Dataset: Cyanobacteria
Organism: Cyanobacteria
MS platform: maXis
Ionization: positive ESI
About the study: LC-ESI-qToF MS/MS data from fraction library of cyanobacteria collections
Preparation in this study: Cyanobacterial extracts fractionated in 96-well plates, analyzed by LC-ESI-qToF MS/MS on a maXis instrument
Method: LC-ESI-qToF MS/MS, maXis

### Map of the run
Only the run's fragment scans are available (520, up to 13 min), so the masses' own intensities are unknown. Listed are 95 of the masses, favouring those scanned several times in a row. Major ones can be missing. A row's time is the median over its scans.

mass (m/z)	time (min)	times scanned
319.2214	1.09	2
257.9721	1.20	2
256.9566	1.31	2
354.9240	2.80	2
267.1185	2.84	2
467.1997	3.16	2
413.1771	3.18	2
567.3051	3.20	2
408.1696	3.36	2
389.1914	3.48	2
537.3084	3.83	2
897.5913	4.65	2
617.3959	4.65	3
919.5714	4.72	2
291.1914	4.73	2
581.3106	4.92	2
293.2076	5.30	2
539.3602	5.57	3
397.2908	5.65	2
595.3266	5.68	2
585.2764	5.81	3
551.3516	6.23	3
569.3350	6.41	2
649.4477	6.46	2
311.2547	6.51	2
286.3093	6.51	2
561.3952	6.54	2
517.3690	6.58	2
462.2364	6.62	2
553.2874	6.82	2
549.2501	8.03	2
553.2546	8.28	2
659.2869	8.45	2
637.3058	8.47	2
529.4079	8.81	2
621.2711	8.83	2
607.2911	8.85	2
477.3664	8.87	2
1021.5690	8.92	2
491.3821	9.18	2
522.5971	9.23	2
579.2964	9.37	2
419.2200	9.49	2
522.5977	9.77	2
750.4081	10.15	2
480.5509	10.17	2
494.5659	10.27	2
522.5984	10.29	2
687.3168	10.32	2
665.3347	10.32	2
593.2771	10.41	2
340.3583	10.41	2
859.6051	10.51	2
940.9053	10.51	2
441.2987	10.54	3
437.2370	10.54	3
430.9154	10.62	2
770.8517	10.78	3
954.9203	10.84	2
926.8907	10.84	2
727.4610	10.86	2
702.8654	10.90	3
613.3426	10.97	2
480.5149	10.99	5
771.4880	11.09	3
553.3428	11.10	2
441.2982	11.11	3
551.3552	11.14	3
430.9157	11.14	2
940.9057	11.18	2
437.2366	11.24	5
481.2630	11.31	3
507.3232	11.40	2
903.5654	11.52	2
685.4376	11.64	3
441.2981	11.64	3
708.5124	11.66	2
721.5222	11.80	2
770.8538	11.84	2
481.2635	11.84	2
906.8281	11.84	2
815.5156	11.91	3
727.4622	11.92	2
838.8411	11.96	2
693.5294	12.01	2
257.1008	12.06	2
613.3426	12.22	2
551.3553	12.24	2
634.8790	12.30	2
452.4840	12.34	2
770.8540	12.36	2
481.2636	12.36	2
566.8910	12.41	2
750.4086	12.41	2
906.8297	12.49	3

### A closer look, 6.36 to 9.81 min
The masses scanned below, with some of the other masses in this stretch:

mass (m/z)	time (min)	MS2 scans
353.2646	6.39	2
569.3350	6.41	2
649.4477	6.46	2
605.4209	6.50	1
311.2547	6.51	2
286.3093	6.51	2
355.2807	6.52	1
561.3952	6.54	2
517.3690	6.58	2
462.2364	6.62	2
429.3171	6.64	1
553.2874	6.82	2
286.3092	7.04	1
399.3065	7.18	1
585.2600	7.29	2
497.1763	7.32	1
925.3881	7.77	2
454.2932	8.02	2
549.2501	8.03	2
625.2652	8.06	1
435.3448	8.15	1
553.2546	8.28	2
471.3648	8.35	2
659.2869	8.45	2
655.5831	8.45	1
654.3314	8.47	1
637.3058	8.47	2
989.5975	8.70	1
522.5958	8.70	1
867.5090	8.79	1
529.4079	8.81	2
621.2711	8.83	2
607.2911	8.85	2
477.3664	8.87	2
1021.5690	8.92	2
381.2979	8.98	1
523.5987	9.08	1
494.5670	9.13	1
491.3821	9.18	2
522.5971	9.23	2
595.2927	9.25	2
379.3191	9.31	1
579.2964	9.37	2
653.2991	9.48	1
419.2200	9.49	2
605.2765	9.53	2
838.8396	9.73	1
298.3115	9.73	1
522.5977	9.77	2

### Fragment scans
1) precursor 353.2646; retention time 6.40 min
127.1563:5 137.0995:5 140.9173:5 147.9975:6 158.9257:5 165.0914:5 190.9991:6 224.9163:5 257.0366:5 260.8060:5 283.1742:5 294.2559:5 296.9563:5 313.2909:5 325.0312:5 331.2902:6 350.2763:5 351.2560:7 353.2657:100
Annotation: Best ion formula, uncertain: C19H38NaO4+. Another ion of the same compound would help confirm this.

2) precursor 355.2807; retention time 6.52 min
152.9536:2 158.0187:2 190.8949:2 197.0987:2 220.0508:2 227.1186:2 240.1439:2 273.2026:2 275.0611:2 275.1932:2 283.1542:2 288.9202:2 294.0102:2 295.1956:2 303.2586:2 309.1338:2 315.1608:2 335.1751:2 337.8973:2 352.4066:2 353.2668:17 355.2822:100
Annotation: Best ion formula, uncertain: C19H40NaO4+. Another ion of the same compound would help confirm this.

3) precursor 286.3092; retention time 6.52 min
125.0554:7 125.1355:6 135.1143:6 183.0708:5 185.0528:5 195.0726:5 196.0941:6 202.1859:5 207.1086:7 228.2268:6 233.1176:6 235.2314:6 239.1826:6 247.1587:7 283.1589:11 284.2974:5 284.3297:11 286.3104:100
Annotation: Best ion formula, uncertain: C18H40NO+. A better scan would help confirm this.

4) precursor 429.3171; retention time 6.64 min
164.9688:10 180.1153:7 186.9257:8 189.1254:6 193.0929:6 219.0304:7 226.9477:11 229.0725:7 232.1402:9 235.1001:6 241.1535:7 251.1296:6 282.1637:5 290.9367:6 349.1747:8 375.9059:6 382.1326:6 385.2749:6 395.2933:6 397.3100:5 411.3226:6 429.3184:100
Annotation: Best ion formula, uncertain: C22H46NaO6+. Another ion of the same compound would help confirm this.

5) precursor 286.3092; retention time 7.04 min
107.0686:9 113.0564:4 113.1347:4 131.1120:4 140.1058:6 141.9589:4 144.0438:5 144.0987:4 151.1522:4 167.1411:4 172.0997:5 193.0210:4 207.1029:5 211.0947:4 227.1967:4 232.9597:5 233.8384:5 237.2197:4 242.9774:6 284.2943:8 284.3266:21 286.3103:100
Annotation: Ion formula C18H40NO+; adduct and structure open. A better scan would help confirm this.

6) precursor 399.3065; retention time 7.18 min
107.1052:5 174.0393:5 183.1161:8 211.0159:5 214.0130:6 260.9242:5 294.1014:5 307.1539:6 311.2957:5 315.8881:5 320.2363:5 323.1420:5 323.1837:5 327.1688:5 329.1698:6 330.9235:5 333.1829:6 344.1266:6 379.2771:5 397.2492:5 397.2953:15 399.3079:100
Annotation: Best ion formula, uncertain: C21H44NaO5+. Another ion of the same compound would help confirm this.

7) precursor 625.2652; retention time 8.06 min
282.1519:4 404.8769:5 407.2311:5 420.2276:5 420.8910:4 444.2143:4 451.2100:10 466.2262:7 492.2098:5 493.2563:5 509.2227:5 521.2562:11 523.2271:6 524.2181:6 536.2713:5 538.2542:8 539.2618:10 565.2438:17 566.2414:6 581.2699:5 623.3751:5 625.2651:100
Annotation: Likely formula C35H36N4O7 ([M+H]+, ion C35H37N4O7+). A better scan would help confirm this.
Peaks:
625.2651 C35H37N4O7+ precursor
581.2699 C34H37N4O5+
565.2438 C33H33N4O5+
539.2618 C32H35N4O4+
524.2181 C31H30N3O5+
523.2271 C32H31N2O5+

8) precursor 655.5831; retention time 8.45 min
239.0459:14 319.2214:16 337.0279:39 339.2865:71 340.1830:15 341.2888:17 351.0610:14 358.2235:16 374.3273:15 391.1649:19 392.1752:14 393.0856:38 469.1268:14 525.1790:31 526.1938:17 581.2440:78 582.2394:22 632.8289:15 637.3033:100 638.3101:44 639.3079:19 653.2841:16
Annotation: Best ion formula, uncertain: C38H80NaO6+. A better scan would help confirm this. Some main peaks are unassigned, so the spectrum may be mixed.

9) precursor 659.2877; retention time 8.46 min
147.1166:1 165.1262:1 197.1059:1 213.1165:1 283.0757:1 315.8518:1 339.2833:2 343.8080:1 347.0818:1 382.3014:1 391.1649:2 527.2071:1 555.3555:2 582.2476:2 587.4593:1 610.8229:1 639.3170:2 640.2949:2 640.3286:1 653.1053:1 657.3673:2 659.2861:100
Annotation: Best ion formula, uncertain: C33H50NaO8P2+. Another ion of the same compound would help confirm this.
Peaks:
659.2861 C33H50NaO8P2+ precursor
527.2071 C27H38NaO5P2+
147.1166 C11H15+

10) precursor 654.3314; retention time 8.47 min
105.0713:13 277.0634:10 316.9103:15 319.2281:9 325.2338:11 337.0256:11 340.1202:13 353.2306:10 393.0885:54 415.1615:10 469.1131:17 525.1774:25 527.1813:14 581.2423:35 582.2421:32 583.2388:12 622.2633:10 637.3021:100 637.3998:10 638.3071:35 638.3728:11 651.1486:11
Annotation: Best ion formula, uncertain: C33H54NO8P2+. Another ion of the same compound would help confirm this.
Peaks:
637.3021 C33H51O8P2+
582.2421 C28H42NO8P2+
581.2423 C29H43O8P2+
525.1774 C25H35O8P2+
469.1131 C21H27O8P2+
415.1615 C16H33O8P2+
393.0885 C15H23O8P2+
353.2306 C20H33O5+
325.2338 C19H33O4+
105.0713 C8H9+

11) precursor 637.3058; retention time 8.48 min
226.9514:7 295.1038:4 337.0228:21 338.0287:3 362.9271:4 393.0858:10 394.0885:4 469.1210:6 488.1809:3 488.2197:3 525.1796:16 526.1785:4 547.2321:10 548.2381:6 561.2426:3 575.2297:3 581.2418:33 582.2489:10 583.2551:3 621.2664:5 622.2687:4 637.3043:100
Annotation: Likely formula C33H50O8P2 ([M+H]+, ion C33H51O8P2+). A better scan would help confirm this.
Peaks:
637.3043 C33H51O8P2+ precursor
621.2664 C32H47O8P2+
581.2418 C29H43O8P2+
575.2297 C30H41O7P2+
547.2321 C29H41O6P2+
525.1796 C25H35O8P2+
469.1210 C21H27O8P2+
393.0858 C15H23O8P2+
226.9514 C4H5O7P2+
Candidates for C33H50O8P2 [M+H]+, with the chance of each:
CC(C)(C)c1ccc(OP2(=O)OCC3(CO2)COP(=O)(Oc2ccc(C(C)(C)C)cc2C(C)(C)C)OC3)c(C(C)(C)C)c1 30%
none of these 70%

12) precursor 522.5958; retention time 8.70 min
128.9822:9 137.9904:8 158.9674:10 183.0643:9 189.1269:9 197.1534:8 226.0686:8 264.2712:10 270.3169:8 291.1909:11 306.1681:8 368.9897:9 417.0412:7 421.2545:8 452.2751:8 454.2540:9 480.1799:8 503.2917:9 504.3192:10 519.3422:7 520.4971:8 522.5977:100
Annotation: Best ion formula, uncertain: C36H76N+. A better scan would help confirm this.

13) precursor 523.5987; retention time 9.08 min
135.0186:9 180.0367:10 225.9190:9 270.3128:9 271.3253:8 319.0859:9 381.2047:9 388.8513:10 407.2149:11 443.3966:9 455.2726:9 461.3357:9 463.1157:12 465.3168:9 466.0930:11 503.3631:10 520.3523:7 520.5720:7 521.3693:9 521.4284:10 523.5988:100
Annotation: Best ion formula, uncertain: C36H76N+. The selected precursor is its M+1 isotope peak.

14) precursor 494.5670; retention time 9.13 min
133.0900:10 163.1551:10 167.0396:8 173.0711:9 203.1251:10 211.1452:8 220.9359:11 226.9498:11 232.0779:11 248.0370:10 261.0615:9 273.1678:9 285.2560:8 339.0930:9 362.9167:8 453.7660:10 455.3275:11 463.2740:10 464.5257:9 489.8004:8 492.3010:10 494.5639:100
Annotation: Best ion formula, uncertain: C34H72N+. A better scan would help confirm this.

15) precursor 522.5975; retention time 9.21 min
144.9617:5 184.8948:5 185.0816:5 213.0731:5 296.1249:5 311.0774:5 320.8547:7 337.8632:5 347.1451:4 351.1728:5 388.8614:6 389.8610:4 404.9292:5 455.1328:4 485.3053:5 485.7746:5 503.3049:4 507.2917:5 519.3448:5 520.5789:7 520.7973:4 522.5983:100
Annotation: Best ion formula, uncertain: C36H76N+. A better scan would help confirm this.

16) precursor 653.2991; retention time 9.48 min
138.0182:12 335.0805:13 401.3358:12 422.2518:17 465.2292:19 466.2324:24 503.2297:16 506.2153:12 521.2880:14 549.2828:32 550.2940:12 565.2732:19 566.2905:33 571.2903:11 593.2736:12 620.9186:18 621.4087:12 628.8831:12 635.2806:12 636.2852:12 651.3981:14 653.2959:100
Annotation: Likely formula C37H40N4O7 ([M+H]+, ion C37H41N4O7+). A better scan would help confirm this.
Peaks:
653.2959 C37H41N4O7+ precursor
635.2806 C37H39N4O6+
593.2736 C35H37N4O5+
571.2903 C33H39N4O5+
565.2732 C35H37N2O5+
138.0182 C6H4NO3+

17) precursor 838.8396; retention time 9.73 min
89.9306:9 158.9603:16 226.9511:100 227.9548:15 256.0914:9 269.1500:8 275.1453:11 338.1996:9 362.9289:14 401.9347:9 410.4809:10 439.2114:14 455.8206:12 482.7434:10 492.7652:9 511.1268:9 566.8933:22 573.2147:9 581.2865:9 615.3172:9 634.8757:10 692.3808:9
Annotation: Reads as salt cluster ion. A better scan would help confirm this.

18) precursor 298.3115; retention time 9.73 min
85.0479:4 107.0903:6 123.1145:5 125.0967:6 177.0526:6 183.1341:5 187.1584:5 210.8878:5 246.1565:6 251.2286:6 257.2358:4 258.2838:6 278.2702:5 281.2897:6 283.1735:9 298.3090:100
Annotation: Best ion formula, uncertain: C19H40NO+. A better scan would help confirm this.

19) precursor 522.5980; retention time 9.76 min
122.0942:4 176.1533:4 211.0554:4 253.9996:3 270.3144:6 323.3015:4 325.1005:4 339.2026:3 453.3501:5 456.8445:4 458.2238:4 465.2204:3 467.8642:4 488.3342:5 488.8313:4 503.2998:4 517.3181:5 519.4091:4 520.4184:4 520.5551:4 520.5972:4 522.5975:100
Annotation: Best ion formula, uncertain: C36H76N+.

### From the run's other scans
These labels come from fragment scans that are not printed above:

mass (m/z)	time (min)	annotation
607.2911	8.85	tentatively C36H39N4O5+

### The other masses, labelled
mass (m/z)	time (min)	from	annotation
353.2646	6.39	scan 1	tentatively C19H38NaO4+
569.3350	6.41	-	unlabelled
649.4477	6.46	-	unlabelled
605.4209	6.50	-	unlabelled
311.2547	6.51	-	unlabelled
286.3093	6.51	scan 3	tentatively C18H40NO+
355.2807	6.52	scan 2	tentatively C19H40NaO4+
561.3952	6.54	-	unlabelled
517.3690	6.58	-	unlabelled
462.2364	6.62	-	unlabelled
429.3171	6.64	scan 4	tentatively C22H46NaO6+
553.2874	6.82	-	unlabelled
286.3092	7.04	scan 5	probably C18H40NO+
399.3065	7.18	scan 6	tentatively C21H44NaO5+
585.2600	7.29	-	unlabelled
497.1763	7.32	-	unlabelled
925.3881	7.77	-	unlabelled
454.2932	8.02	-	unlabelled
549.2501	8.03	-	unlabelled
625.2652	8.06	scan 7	probably C35H36N4O7 [M+H]+
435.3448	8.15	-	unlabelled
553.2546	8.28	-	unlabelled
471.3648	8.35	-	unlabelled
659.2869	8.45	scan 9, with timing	probably [M+Na]+ of the molecule that gives 637.3058 (C33H50O8P2)
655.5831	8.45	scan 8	tentatively C38H80NaO6+ (the spectrum may be mixed)
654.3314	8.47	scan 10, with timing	probably [M+NH4]+ of the molecule that gives 637.3058 (C33H50O8P2)
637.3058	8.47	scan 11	probably C33H50O8P2 [M+H]+
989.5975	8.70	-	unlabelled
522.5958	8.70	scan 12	tentatively C36H76N+
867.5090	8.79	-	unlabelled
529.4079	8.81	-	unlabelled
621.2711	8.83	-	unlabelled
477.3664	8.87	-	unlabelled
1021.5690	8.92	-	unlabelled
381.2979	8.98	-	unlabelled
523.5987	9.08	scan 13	perhaps an isotope peak of C36H76N+
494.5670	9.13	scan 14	tentatively C34H72N+
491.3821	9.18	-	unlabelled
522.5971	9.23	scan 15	tentatively C36H76N+
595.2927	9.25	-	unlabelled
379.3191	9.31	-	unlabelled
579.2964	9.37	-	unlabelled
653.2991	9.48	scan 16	probably C37H40N4O7 [M+H]+
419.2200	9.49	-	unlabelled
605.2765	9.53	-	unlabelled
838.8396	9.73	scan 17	probably a salt cluster ion
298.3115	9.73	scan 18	tentatively C19H40NO+
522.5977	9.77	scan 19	tentatively C36H76N+

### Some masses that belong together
- At 8.47 min, 3 masses probably come from one molecule, C33H50O8P2: 637.3058 [M+H]+, 659.2869 [M+Na]+ and 654.3314 [M+NH4]+.